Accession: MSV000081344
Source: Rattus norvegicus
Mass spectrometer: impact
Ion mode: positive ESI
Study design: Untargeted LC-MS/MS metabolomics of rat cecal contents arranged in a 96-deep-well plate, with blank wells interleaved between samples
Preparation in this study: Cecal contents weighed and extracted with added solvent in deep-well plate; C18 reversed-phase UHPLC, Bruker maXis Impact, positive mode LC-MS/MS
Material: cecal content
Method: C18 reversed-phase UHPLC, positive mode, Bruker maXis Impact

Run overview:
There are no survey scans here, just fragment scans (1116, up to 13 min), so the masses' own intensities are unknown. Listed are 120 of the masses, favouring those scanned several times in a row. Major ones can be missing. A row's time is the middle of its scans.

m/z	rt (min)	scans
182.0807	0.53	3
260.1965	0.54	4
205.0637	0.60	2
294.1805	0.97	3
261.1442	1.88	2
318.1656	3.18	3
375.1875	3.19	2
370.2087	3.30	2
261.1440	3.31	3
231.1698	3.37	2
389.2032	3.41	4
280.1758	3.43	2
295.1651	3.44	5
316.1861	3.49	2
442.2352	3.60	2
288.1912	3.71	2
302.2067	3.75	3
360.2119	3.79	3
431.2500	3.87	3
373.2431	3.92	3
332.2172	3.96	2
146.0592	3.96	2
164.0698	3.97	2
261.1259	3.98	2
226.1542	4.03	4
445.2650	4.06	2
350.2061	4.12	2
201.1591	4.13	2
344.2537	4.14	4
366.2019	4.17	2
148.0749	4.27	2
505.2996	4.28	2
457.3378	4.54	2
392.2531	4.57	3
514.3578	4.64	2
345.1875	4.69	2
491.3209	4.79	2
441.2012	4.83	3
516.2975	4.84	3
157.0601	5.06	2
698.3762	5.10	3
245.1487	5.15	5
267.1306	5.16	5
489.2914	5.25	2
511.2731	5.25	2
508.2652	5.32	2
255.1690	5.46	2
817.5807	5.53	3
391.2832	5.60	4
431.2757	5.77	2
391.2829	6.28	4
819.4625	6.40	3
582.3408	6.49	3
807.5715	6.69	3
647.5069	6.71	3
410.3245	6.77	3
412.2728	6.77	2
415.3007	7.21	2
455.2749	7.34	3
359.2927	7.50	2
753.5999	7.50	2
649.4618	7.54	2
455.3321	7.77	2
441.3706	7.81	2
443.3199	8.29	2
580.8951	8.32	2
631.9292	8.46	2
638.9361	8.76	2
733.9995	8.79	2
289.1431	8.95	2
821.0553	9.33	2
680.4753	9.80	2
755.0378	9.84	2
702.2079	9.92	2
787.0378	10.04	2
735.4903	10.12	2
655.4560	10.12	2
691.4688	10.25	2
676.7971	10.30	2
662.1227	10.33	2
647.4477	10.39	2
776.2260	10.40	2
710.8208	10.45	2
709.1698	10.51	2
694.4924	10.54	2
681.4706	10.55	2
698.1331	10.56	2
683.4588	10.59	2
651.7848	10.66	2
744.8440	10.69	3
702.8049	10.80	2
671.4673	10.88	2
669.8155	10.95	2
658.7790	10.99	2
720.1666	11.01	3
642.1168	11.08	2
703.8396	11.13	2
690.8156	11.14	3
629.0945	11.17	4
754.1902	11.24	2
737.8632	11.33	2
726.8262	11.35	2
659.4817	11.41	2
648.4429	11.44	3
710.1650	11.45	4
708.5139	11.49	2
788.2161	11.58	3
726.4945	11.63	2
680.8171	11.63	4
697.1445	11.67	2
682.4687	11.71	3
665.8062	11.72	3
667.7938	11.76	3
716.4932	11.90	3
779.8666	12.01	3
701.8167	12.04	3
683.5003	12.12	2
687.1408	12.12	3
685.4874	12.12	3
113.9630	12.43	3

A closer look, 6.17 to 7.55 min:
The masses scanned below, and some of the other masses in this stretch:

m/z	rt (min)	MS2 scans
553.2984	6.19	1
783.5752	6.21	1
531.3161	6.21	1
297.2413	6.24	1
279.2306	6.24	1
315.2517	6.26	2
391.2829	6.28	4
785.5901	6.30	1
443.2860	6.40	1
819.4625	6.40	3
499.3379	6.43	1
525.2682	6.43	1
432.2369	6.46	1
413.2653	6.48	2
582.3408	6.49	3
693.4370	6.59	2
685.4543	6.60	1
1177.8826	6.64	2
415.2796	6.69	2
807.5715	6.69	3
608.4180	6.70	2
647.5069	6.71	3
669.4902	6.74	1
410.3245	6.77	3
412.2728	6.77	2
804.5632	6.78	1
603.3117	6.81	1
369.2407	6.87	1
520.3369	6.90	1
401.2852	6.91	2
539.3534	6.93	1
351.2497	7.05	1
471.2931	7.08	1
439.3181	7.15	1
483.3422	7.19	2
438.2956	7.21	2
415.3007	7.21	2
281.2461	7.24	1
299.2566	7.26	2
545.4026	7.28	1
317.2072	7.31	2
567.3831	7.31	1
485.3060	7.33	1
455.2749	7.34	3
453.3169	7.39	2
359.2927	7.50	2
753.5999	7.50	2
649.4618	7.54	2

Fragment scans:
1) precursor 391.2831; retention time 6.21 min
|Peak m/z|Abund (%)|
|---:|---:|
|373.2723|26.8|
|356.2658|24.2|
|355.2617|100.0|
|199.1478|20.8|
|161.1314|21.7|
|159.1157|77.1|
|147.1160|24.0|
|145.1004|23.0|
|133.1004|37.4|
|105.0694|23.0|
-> The ion is C24H39O4+. Likely class: Steroids and steroid derivatives. Possibly formed in the source.
Fragment ions: 105.0694 = C8H9+ | 133.1004 = C10H13+ | 145.1004 = C11H13+ | 147.1160 = C11H15+ | 159.1157 = C12H15+ | 161.1314 = C12H17+ | 199.1478 = C15H19+ | 355.2617 = C24H35O2+ | 373.2723 = C24H37O3+

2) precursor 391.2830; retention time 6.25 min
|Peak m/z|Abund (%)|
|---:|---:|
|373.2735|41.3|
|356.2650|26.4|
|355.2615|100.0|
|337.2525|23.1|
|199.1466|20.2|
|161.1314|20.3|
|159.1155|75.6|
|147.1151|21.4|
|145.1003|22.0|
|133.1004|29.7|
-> The ion is C24H39O4+. Likely class: Steroids and steroid derivatives. Possibly formed in the source.
Fragment ions: 133.1004 = C10H13+ | 145.1003 = C11H13+ | 159.1155 = C12H15+ | 161.1314 = C12H17+ | 199.1466 = C15H19+ | 337.2525 = C24H33O+ | 355.2615 = C24H35O2+ | 373.2735 = C24H37O3+

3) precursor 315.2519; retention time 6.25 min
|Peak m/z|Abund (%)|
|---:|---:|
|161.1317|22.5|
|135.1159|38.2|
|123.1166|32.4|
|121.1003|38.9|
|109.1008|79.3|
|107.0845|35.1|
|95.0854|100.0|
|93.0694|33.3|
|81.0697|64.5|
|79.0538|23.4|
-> Ion C18H35O4+, likely [M+H]+ of C18H34O4; structure open.
Ranked candidates for C18H34O4 [M+H]+: 18-hydroxy-(9,10)-epoxy-octadecanoate, O=C(O)CCCCCCCC1OC1CCCCCCCCO 11% | none of these 89%
Fragment ions: 79.0538 = C6H7+ | 81.0697 = C6H9+ | 93.0694 = C7H9+ | 95.0854 = C7H11+ | 107.0845 = C8H11+ | 109.1008 = C8H13+ | 121.1003 = C9H13+ | 123.1166 = C9H15+ | 135.1159 = C10H15+ | 161.1317 = C12H17+

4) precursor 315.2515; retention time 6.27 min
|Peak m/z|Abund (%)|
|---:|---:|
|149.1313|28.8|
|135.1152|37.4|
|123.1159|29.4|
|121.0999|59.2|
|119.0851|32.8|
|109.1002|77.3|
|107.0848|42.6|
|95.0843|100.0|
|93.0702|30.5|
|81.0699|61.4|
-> Ion C18H35O4+, likely [M+H]+ of C18H34O4; structure open.
Ranked candidates for C18H34O4 [M+H]+: 18-hydroxy-(9,10)-epoxy-octadecanoate, O=C(O)CCCCCCCC1OC1CCCCCCCCO 11% | none of these 89%
Fragment ions: 81.0699 = C6H9+ | 93.0702 = C7H9+ | 95.0843 = C7H11+ | 107.0848 = C8H11+ | 109.1002 = C8H13+ | 119.0851 = C9H11+ | 121.0999 = C9H13+ | 123.1159 = C9H15+ | 135.1152 = C10H15+ | 149.1313 = C11H17+

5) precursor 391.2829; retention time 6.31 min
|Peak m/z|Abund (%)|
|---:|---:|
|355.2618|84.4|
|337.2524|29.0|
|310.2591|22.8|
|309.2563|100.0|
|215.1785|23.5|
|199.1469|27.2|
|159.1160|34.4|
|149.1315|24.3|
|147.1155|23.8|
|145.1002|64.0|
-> 12-Ketolithocholic acid, C24H38O4, [M+H]+, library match (level 2). SMILES CC(CCC(=O)O)C1CCC2C3CCC4CC(O)CCC4(C)C3CC(=O)C12C A positional isomer or stereoisomer could give the same spectrum. (Steroids and steroid derivatives).
Fragment ions: 145.1002 = C11H13+ | 147.1155 = C11H15+ | 149.1315 = C11H17+ | 159.1160 = C12H15+ | 199.1469 = C15H19+ | 215.1785 = C16H23+ | 309.2563 = C23H33+ | 337.2524 = C24H33O+ | 355.2618 = C24H35O2+

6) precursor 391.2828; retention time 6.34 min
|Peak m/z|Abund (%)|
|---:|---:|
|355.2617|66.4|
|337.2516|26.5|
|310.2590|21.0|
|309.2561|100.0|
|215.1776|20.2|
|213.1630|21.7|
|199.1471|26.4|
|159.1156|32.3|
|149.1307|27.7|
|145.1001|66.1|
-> Putatively 12-Ketolithocholic acid (C24H38O4, [M+H]+): CC(CCC(=O)O)C1CCC2C3CCC4CC(O)CCC4(C)C3CC(=O)C12C. Belongs to Steroids and steroid derivatives.
Fragment ions: 145.1001 = C11H13+ | 159.1156 = C12H15+ | 199.1471 = C15H19+ | 213.1630 = C16H21+ | 215.1776 = C16H23+ | 309.2561 = C23H33+ | 337.2516 = C24H33O+ | 355.2617 = C24H35O2+

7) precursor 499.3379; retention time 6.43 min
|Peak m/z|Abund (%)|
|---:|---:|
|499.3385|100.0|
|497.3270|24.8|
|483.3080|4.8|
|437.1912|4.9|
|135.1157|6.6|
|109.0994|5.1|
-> Candidate ion formulas, none certain: C31H47O5+ 0.12. By mass alone: 135.1157 C10H15+.

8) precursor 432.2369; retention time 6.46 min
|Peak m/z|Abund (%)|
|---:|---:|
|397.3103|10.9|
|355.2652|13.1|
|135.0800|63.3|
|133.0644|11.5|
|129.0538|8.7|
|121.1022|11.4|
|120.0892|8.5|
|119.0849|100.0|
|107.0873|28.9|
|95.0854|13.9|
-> Ion formula probably C24H34NO6+.
Ranked candidates for C24H30O6 [M+NH4]+: Cc1ccc(C2OCC(C(O)C(O)C3COC(c4ccc(C)c(C)c4)O3)O2)cc1C 7% | Cc1cc(C)cc(C2OC3COC(c4cc(C)cc(C)c4)OC3C(C(O)CO)O2)c1 7% | Dimethyldibenzylidene sorbitol, Cc1ccc(C2OC3COC(c4ccc(C)c(C)c4)OC3C(C(O)CO)O2)cc1C 5% | none of these 81%
Fragment ions: 95.0854 = C7H11+ | 119.0849 = C9H11+ | 129.0538 = C6H9O3+ | 133.0644 = C9H9O+ | 135.0800 = C9H11O+

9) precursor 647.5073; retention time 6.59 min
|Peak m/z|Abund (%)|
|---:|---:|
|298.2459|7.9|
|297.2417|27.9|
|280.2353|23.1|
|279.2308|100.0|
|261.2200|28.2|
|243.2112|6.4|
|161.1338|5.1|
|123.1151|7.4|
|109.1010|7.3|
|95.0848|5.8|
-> Ion formula probably C36H71O9+.
Fragment ions: 95.0848 = C7H11+ | 109.1010 = C8H13+ | 243.2112 = C18H27+ | 261.2200 = C18H29O+ | 279.2308 = C18H31O2+ | 297.2417 = C18H33O3+

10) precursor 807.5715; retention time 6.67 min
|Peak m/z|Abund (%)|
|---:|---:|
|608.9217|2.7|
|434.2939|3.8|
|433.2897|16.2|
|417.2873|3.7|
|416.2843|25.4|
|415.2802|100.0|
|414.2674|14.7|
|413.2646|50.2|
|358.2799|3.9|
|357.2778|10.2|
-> The ion is C48H80NaO8+. Likely class: Steroids and steroid derivatives.
Fragment ions: 357.2778 = C24H37O2+

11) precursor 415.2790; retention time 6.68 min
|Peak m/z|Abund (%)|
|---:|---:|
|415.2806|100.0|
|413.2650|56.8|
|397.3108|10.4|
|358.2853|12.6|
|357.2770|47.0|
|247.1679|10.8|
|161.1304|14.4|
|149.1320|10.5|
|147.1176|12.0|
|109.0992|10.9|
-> The ion is C24H40NaO4+. Likely class: Steroids and steroid derivatives.
Fragment ions: 149.1320 = C11H17+ | 247.1679 = C16H23O2+ | 358.2853 = C24H38O2+• | 415.2806 = C24H40NaO4+ (precursor)

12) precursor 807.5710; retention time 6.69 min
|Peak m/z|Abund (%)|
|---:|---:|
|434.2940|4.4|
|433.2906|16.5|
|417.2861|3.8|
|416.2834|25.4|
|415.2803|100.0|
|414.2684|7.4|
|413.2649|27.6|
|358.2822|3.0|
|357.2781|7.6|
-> The ion is C48H80NaO8+. Likely class: Steroids and steroid derivatives.
Fragment ions: 357.2781 = C24H37O2+

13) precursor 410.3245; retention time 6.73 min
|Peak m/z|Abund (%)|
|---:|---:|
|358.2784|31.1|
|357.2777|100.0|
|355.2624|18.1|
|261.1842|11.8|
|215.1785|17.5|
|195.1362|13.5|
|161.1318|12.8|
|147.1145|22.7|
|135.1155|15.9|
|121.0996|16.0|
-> Ion C24H44NO4+, likely [M+NH4]+ of C24H40O4; structure open. Likely class: Steroids and steroid derivatives.
Ranked candidates for C24H40O4 [M+NH4]+: Deoxycholic acid, CC(CCC(=O)O)C1CCC2C3CCC4CC(O)CCC4(C)C3CC(O)C12C 19% | CC(CCC(=O)O)C1CCC2C3CCC4CC(O)CCC4(C)C3C(O)CC12C 10% | CC(CCC(=O)O)C1CCC2C3CCC4CCC(O)C(O)C4(C)C3CCC12C 9% | CC(CCC(=O)O)C1CCC2C1C(C)CC1C2C(O)CC2CC(O)CCC21C 6% | 1beta,3alpha-Dihydroxy-5beta-cholan-24-oic Acid, CC(CCC(=O)O)C1CCC2C3CCC4CC(O)CC(O)C4(C)C3CCC12C 6% | none of these 50%
Fragment ions: 135.1155 = C10H15+ | 161.1318 = C12H17+ | 195.1362 = C12H19O2+ | 215.1785 = C16H23+ | 357.2777 = C24H37O2+

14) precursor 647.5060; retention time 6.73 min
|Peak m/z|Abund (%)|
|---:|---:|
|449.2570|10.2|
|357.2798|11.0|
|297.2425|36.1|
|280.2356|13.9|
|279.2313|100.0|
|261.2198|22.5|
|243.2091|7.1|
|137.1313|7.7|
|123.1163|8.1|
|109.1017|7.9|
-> Ion formula probably C36H71O9+.
Fragment ions: 109.1017 = C8H13+ | 123.1163 = C9H15+ | 137.1313 = C10H17+ | 243.2091 = C18H27+ | 261.2198 = C18H29O+ | 279.2313 = C18H31O2+ | 297.2425 = C18H33O3+

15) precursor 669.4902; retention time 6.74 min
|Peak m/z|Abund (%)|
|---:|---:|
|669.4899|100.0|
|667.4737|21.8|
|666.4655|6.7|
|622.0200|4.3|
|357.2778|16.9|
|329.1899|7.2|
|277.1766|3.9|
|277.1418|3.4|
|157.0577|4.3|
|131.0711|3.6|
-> Candidate ion formulas, none certain: C35H71N2NaO6P+ 0.09.

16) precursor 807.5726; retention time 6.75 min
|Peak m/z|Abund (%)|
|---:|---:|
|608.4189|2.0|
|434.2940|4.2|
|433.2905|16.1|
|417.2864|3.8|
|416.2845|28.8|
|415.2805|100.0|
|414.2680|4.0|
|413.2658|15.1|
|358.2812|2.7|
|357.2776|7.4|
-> Elutes with scan 13, and together they fit one molecule, C24H40O4, as [M+NH4]+ there and [2M+Na]+ here. So this ion is probably C48H80NaO8+.
Fragment ions: 357.2776 = C24H37O2+

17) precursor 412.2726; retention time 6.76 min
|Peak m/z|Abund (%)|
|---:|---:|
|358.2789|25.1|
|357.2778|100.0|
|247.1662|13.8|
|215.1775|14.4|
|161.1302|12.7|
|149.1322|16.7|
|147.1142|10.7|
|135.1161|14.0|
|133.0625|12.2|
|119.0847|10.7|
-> By mass alone: 149.1322 C11H17+, 135.1161 C10H15+, 119.0847 C9H11+.

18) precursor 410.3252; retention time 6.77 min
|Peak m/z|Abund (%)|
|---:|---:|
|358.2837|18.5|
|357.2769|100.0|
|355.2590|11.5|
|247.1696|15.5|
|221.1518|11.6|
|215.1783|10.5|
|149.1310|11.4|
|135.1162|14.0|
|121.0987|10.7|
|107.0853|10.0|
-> The ion is C24H44NO4+. Likely class: Steroids and steroid derivatives.
Fragment ions: 107.0853 = C8H11+ | 135.1162 = C10H15+ | 149.1310 = C11H17+ | 215.1783 = C16H23+ | 221.1518 = C14H21O2+ | 357.2769 = C24H37O2+ | 358.2837 = C24H38O2+•

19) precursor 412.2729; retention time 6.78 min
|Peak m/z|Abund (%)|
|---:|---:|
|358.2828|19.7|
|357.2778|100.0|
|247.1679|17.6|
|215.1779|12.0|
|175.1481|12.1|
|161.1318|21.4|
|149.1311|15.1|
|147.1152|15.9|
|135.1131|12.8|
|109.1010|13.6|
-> By mass alone: 161.1318 C12H17+, 149.1311 C11H17+, 109.1010 C8H13+.

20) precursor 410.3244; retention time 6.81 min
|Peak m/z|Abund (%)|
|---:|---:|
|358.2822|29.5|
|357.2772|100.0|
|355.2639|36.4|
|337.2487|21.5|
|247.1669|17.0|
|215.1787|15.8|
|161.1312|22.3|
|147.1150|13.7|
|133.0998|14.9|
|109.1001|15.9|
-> [M+NH4]+ of C24H40O4; probably Deoxycholic acid, CC(CCC(=O)O)C1CCC2C3CCC4CC(O)CCC4(C)C3CC(O)C12C or a near isomer. Likely class: Steroids and steroid derivatives. A better scan would help confirm this.
Ranked candidates for C24H40O4 [M+NH4]+: Deoxycholic acid, CC(CCC(=O)O)C1CCC2C3CCC4CC(O)CCC4(C)C3CC(O)C12C 40% | CC(CCC(=O)O)C1CCC2C3CCC4CC(O)CCC4(C)C3C(O)CC12C 8% | 1beta,3alpha-Dihydroxy-5beta-cholan-24-oic Acid, CC(CCC(=O)O)C1CCC2C3CCC4CC(O)CC(O)C4(C)C3CCC12C 7% | Hyodeoxycholic acid, CC(CCC(=O)O)C1CCC2C3CC(O)C4CC(O)CCC4(C)C3CCC12C 6% | none of these 39%
Fragment ions: 109.1001 = C8H13+ | 133.0998 = C10H13+ | 161.1312 = C12H17+ | 215.1787 = C16H23+ | 357.2772 = C24H37O2+

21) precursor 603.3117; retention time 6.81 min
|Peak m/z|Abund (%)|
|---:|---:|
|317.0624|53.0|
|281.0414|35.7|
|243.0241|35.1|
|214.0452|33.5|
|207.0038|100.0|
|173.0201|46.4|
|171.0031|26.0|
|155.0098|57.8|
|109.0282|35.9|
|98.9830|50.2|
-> Ion formula probably C26H52O13P+.
Fragment ions: 98.9830 = H4O4P+ | 109.0282 = C6H5O2+ | 155.0098 = C3H8O5P+ | 173.0201 = C3H10O6P+ | 207.0038 = C6H8O6P+ | 214.0452 = C9H10O6+• | 243.0241 = C6H12O8P+

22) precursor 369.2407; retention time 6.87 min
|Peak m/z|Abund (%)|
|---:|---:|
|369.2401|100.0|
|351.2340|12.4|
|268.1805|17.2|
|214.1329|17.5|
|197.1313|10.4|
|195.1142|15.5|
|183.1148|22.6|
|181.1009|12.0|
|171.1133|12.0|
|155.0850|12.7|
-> Ion formula probably C24H33O3+. A better scan would help confirm this.
Ranked candidates for C24H32O3 [M+H]+: CCC1CC2=CC(=O)CCC2C2CCC3(C)C(C4CC4C34CCC(=O)O4)C12 8% | C=C1CC2C(CCC3(CC)C2C(C)CC32CCC(=O)O2)C2CCC(=O)C=C12 3% | CCC12CCC3C4CCC(=O)C=C4CC(C)C3C1C1CC1C21CCC(=O)O1 3% | none of these 86%
Fragment ions: 155.0850 = C12H11+ | 181.1009 = C14H13+ | 183.1148 = C14H15+ | 197.1313 = C15H17+ | 214.1329 = C15H18O+• | 268.1805 = C19H24O+• | 369.2401 = C24H33O3+ (precursor)

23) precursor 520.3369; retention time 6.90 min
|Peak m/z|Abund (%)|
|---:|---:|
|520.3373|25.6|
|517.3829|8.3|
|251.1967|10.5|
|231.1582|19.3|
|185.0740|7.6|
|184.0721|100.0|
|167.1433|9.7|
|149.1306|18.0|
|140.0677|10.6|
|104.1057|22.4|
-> lysophosphatidylcholine; LPC 18:2; C26H50NO7P; [M+H]+.
Fragment ions: 104.1057 = C5H14NO+ | 167.1433 = C11H19O+ | 184.0721 = C5H15NO4P+ | 231.1582 = C12H23O4+ | 520.3373 = C26H51NO7P+ (precursor)

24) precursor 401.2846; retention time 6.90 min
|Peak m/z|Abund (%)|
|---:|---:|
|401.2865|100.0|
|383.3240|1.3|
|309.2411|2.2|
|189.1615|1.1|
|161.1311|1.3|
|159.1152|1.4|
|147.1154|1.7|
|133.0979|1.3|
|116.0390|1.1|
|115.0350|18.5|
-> Ion C20H42NaO6+, likely [M+Na]+ of C20H42O6; structure open. A better scan would help confirm this.
Fragment ions: 115.0350 = C3H8NaO3+ | 147.1154 = C11H15+ | 159.1152 = C12H15+ | 161.1311 = C12H17+ | 309.2411 = C19H33O3+ | 401.2865 = C20H42NaO6+ (precursor)

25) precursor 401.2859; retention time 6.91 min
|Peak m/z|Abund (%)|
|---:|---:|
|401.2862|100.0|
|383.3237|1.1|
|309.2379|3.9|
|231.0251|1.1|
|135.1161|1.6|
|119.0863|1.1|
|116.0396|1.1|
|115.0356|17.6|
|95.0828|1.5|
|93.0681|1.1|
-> Ion C20H42NaO6+, likely [M+Na]+ of C20H42O6; structure open.
Fragment ions: 115.0356 = C3H8NaO3+ | 135.1161 = C10H15+ | 309.2379 = C17H34NaO3+ | 401.2862 = C20H42NaO6+ (precursor)

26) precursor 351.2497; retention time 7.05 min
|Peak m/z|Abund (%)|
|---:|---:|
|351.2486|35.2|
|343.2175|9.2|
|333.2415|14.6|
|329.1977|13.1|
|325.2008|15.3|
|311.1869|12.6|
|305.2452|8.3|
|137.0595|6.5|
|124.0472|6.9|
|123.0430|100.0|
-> Candidate ion formulas, none certain: C21H35O4+ 0.74. Top candidate: [M+H]+ of C21H34O4. Assuming C21H35O4+: assigned ions: 333.2415 C21H33O3+, 305.2452 C20H33O2+, 137.0595 C8H9O2+, 123.0430 C7H7O2+.

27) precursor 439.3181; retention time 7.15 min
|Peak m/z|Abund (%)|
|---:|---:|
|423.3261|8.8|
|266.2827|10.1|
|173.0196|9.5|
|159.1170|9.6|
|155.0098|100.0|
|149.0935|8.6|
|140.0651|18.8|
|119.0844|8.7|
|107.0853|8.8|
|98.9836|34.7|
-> Ion formula probably C29H43O3+. This ion alone may not settle the call. Some main peaks are unassigned, so the spectrum may be mixed.

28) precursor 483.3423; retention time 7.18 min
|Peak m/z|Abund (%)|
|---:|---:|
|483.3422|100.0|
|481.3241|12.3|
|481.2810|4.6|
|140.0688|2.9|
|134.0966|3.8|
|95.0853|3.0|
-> By mass alone: 134.0966 C9H12N+, 95.0853 C7H11+.

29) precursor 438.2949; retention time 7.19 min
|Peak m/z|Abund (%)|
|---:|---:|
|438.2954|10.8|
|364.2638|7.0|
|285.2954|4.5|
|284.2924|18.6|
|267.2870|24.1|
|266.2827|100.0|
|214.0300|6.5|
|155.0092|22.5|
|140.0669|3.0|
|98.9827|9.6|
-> Ion C21H45NO6P+, likely [M+H]+ of C21H44NO6P; structure open. Likely class: Glycerophospholipids.
Fragment ions: 155.0092 = C3H8O5P+ | 266.2827 = C18H36N+ | 284.2924 = C18H38NO+ | 438.2954 = C21H45NO6P+ (precursor)

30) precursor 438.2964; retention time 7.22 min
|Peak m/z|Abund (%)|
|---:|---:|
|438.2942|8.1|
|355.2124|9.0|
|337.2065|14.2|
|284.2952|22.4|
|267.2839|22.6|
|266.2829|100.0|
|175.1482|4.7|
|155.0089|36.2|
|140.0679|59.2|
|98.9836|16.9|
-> Ion C21H45NO6P+, likely [M+H]+ of C21H44NO6P; structure open.
Fragment ions: 98.9836 = H4O4P+ | 155.0089 = C3H8O5P+ | 175.1482 = C13H19+ | 266.2829 = C18H36N+ | 284.2952 = C18H38NO+ | 438.2942 = C21H45NO6P+ (precursor)

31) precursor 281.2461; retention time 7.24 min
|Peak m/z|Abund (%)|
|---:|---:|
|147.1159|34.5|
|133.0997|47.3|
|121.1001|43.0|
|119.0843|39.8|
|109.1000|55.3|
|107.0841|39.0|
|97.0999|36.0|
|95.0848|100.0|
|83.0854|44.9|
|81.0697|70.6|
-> The ion is C18H33O2+. Likely class: Fatty Acyls.
Fragment ions: 81.0697 = C6H9+ | 83.0854 = C6H11+ | 95.0848 = C7H11+ | 97.0999 = C7H13+ | 107.0841 = C8H11+ | 109.1000 = C8H13+ | 119.0843 = C9H11+ | 121.1001 = C9H13+ | 133.0997 = C10H13+ | 147.1159 = C11H15+

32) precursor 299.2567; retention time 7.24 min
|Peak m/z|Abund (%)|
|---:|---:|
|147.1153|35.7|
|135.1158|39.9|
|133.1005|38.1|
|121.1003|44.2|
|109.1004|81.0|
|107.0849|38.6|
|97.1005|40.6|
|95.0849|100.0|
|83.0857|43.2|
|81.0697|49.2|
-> Tentatively the lipid FA 18:1;O (C18H34O3, [M+H]+).
Fragment ions: 81.0697 = C6H9+ | 83.0857 = C6H11+ | 95.0849 = C7H11+ | 97.1005 = C7H13+ | 107.0849 = C8H11+ | 109.1004 = C8H13+ | 121.1003 = C9H13+ | 133.1005 = C10H13+ | 135.1158 = C10H15+ | 147.1153 = C11H15+

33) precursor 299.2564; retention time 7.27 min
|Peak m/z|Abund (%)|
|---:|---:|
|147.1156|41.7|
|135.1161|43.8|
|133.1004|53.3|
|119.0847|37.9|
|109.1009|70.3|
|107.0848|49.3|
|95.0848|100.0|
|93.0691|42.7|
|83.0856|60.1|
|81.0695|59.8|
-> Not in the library, but it fragments like FA 18:2 offset by +18.0106 = +H2O. That gives C18H35O3+. Probably water added: a hydrated form, or a less dehydrated ion of the same compound; the site is not known. The formula is firmer than the structure.
Fragment ions: 81.0695 = C6H9+ | 83.0856 = C6H11+ | 93.0691 = C7H9+ | 95.0848 = C7H11+ | 107.0848 = C8H11+ | 109.1009 = C8H13+ | 119.0847 = C9H11+ | 133.1004 = C10H13+ | 135.1161 = C10H15+ | 147.1156 = C11H15+

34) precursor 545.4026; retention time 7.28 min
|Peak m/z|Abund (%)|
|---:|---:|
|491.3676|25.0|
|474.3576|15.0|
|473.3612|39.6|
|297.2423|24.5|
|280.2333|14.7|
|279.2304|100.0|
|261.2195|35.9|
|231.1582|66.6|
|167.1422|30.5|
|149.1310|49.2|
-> By mass alone: 149.1310 C11H17+.

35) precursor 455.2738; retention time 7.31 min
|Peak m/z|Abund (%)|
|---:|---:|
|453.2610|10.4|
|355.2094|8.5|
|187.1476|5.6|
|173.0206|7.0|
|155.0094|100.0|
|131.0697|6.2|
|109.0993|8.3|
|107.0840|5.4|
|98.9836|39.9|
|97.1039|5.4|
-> Ion formula probably C21H44O8P+. A better scan would help confirm this.
Fragment ions: 98.9836 = H4O4P+ | 107.0840 = C8H11+ | 131.0697 = C6H11O3+ | 155.0094 = C3H8O5P+ | 173.0206 = C3H10O6P+ | 187.1476 = C14H19+

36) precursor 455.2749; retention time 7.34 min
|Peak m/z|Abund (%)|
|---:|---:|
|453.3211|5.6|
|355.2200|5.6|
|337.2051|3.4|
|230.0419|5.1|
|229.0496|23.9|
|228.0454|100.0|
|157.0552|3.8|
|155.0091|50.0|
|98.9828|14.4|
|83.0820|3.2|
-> Ion formula probably C21H44O8P+. A better scan would help confirm this. Some main peaks are unassigned, so the spectrum may be mixed.

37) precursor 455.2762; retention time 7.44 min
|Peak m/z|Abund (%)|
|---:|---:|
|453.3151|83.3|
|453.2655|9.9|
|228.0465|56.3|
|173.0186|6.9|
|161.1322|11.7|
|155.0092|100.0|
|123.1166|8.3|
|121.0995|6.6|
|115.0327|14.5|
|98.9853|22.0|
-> By mass alone: 161.1322 C12H17+, 123.1166 C9H15+.

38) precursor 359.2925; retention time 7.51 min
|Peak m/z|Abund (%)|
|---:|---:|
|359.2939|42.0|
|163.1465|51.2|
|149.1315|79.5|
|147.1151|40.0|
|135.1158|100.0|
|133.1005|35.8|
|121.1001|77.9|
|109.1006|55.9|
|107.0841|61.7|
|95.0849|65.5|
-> The ion is C24H39O2+. Likely class: Steroids and steroid derivatives.
Fragment ions: 95.0849 = C7H11+ | 107.0841 = C8H11+ | 109.1006 = C8H13+ | 121.1001 = C9H13+ | 133.1005 = C10H13+ | 135.1158 = C10H15+ | 147.1151 = C11H15+ | 149.1315 = C11H17+ | 163.1465 = C12H19+ | 359.2939 = C24H39O2+ (precursor)

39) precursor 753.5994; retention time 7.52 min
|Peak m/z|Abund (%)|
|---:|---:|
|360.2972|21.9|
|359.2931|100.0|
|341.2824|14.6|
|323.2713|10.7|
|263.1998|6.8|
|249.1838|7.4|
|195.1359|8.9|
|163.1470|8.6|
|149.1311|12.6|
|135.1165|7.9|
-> The ion is C48H81O6+. Likely class: Steroids and steroid derivatives.
Fragment ions: 135.1165 = C10H15+ | 149.1311 = C11H17+ | 163.1470 = C12H19+ | 195.1359 = C12H19O2+ | 249.1838 = C16H25O2+ | 263.1998 = C17H27O2+ | 323.2713 = C24H35+ | 341.2824 = C24H37O+ | 359.2931 = C24H39O2+

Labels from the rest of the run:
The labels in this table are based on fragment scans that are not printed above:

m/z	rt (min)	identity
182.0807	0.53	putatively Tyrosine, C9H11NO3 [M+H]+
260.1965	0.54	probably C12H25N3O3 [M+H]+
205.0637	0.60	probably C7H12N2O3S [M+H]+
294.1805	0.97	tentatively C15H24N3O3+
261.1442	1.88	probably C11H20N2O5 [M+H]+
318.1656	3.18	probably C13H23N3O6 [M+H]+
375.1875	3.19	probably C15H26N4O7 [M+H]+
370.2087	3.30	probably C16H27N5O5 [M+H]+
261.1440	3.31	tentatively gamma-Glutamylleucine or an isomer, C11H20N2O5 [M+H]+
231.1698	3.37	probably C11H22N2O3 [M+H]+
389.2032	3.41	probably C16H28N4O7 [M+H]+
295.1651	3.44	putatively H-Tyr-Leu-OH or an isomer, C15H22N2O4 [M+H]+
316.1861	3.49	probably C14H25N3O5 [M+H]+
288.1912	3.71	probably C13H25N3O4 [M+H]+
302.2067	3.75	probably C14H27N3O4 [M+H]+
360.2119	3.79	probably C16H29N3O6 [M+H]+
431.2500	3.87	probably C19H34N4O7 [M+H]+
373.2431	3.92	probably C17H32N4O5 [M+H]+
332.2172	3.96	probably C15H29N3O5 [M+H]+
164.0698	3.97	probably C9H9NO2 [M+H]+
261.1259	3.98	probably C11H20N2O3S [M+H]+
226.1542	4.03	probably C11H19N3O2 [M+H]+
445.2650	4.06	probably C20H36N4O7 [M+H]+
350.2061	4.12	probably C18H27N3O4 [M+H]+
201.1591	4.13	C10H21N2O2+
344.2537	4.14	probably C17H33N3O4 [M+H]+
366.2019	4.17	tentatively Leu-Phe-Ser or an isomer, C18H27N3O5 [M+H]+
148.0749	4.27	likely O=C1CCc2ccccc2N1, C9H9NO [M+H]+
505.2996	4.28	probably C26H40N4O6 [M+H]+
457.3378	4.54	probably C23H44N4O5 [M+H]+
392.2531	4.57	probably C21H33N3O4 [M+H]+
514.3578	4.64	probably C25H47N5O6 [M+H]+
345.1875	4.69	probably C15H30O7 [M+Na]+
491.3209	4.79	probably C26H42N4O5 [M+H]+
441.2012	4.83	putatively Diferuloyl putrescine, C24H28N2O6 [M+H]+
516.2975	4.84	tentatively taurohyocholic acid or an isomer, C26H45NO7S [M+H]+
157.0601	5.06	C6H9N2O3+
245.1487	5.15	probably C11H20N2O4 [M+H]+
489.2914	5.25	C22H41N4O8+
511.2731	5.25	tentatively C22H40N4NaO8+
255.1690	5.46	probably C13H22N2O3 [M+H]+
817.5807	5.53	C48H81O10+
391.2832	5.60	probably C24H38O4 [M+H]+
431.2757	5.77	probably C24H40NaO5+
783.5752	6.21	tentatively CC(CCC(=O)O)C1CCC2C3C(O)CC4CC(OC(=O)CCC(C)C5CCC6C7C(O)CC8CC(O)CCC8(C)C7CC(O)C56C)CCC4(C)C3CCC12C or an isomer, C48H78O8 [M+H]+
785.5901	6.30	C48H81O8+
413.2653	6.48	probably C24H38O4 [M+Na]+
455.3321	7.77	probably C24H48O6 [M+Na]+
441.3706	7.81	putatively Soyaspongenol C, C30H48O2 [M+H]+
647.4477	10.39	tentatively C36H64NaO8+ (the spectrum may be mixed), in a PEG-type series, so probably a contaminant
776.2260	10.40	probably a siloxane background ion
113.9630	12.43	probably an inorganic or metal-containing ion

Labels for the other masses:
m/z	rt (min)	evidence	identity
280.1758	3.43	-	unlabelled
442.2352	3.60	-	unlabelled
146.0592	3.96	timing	probably [M+H-H2O]+ of the molecule that gives 164.0698 (C9H9NO2)
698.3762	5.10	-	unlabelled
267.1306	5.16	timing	probably [M+Na]+ of the molecule that gives 245.1487 (C11H20N2O4)
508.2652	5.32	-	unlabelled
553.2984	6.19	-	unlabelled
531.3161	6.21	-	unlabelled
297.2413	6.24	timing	probably [M+H-H2O]+ of the molecule that gives 315.2517 (C18H34O4)
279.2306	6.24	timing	probably [M+H-2H2O]+ of the molecule that gives 315.2517 (C18H34O4)
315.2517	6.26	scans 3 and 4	probably C18H34O4 [M+H]+
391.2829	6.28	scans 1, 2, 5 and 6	putatively 12-Ketolithocholic acid, C24H38O4 [M+H]+
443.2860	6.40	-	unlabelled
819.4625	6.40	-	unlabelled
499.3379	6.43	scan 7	unlabelled
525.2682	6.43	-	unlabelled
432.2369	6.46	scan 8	tentatively C24H34NO6+
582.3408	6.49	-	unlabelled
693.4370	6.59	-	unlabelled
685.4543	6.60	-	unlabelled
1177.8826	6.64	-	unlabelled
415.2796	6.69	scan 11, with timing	probably [M+Na]+ of the molecule that gives 410.3245 (likely Deoxycholic acid or an isomer)
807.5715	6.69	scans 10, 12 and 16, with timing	probably [2M+Na]+ of the molecule that gives 410.3245 (likely Deoxycholic acid or an isomer)
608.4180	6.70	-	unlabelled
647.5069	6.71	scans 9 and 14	tentatively C36H71O9+
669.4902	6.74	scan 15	unlabelled
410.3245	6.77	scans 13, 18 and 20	likely Deoxycholic acid or an isomer, C24H40O4 [M+NH4]+
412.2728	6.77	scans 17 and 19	unlabelled
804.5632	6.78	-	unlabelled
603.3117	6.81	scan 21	tentatively C26H52O13P+
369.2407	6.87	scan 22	tentatively C24H33O3+
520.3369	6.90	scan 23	LPC 18:2, C26H50NO7P [M+H]+
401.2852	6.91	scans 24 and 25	probably C20H42O6 [M+Na]+
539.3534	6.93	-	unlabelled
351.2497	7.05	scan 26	unlabelled
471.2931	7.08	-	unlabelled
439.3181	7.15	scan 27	tentatively C29H43O3+ (the spectrum may be mixed)
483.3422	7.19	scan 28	unlabelled
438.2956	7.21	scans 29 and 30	probably C21H44NO6P [M+H]+
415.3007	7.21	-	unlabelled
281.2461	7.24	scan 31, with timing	probably [M+H-H2O]+ of the molecule that gives 299.2566 (tentatively FA 18:1;O)
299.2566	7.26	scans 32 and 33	tentatively FA 18:1;O, C18H34O3 [M+H]+
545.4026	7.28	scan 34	unlabelled
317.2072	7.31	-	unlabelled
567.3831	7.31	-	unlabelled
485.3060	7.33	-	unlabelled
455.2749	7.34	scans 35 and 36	tentatively C21H44O8P+
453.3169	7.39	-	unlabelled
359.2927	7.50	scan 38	C24H39O2+
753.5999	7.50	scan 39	C48H81O6+
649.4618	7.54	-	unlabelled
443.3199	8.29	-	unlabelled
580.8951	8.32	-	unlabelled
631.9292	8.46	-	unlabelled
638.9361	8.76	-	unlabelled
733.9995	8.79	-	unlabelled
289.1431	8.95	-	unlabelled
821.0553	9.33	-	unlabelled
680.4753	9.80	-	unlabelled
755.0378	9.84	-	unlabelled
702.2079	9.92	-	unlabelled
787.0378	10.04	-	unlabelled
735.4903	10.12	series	probably a PEG-type polymer or detergent, in a series with steps of C2H4O
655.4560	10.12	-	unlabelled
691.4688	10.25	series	probably a PEG-type polymer or detergent, in a series with steps of C2H4O
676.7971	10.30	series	probably a PEG-type polymer or detergent, in a series with steps of C2H4O
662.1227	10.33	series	probably a PEG-type polymer or detergent, in a series with steps of C2H4O
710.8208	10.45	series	probably a PEG-type polymer or detergent, in a series with steps of C2H4O
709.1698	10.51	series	probably a PEG-type polymer or detergent, in a series with steps of C2H4O
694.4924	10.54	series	probably a PEG-type polymer or detergent, in a series with steps of C2H4O
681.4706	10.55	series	probably a PEG-type polymer or detergent, in a series with steps of C2H4O
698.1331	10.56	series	probably a PEG-type polymer or detergent, in a series with steps of C2H4O
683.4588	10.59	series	probably a PEG-type polymer or detergent, in a series with steps of C2H4O
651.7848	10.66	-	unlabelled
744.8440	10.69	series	probably a PEG-type polymer or detergent, in a series with steps of C2H4O
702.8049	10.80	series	probably a PEG-type polymer or detergent, in a series with steps of C2H4O
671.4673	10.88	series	probably a PEG-type polymer or detergent, in a series with steps of C2H4O
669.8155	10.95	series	probably a PEG-type polymer or detergent, in a series with steps of C2H4O
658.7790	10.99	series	probably a PEG-type polymer or detergent, in a series with steps of C2H4O
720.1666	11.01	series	probably a PEG-type polymer or detergent, in a series with steps of C2H4O
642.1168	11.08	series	probably a PEG-type polymer or detergent, in a series with steps of C2H4O
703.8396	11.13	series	probably a PEG-type polymer or detergent, in a series with steps of C2H4O
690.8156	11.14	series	probably a PEG-type polymer or detergent, in a series with steps of C2H4O
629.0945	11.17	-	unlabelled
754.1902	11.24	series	probably a PEG-type polymer or detergent, in a series with steps of C2H4O
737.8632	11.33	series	probably a PEG-type polymer or detergent, in a series with steps of C2H4O
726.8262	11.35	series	probably a PEG-type polymer or detergent, in a series with steps of C2H4O
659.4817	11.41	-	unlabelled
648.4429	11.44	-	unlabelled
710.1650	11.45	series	probably a PEG-type polymer or detergent, in a series with steps of C2H4O
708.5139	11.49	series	probably a PEG-type polymer or detergent, in a series with steps of C2H4O
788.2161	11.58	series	probably a PEG-type polymer or detergent, in a series with steps of C2H4O
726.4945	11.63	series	probably a PEG-type polymer or detergent, in a series with steps of C2H4O
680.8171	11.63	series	probably a PEG-type polymer or detergent, in a series with steps of C2H4O
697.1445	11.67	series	probably a PEG-type polymer or detergent, in a series with steps of C2H4O
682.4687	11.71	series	probably a PEG-type polymer or detergent, in a series with steps of C2H4O
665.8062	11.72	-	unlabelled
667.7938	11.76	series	probably a PEG-type polymer or detergent, in a series with steps of C2H4O
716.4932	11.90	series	probably a PEG-type polymer or detergent, in a series with steps of C2H4O
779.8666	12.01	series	probably a PEG-type polymer or detergent, in a series with steps of C2H4O
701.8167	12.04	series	probably a PEG-type polymer or detergent, in a series with steps of C2H4O
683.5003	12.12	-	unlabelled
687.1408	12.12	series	probably a PEG-type polymer or detergent, in a series with steps of C2H4O
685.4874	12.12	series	probably a PEG-type polymer or detergent, in a series with steps of C2H4O

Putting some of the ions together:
- At 3.97 min, 2 masses probably come from one molecule, C9H9NO2: 164.0698 [M+H]+ and 146.0592 [M+H-H2O]+.
- At 5.15 min, 2 masses probably come from one molecule, C11H20N2O4: 245.1487 [M+H]+ and 267.1306 [M+Na]+.
- At 6.26 min, 3 masses probably come from one molecule, C18H34O4: 315.2517 [M+H]+, 297.2413 [M+H-H2O]+ and 279.2306 [M+H-2H2O]+.
- At 6.77 min, 3 masses probably come from one molecule, likely Deoxycholic acid or an isomer (C24H40O4): 410.3245 [M+NH4]+, 415.2796 [M+Na]+ and 807.5715 [2M+Na]+.
- At 7.26 min, 2 masses probably come from one molecule, tentatively FA 18:1;O (C18H34O3): 299.2566 [M+H]+ and 281.2461 [M+H-H2O]+.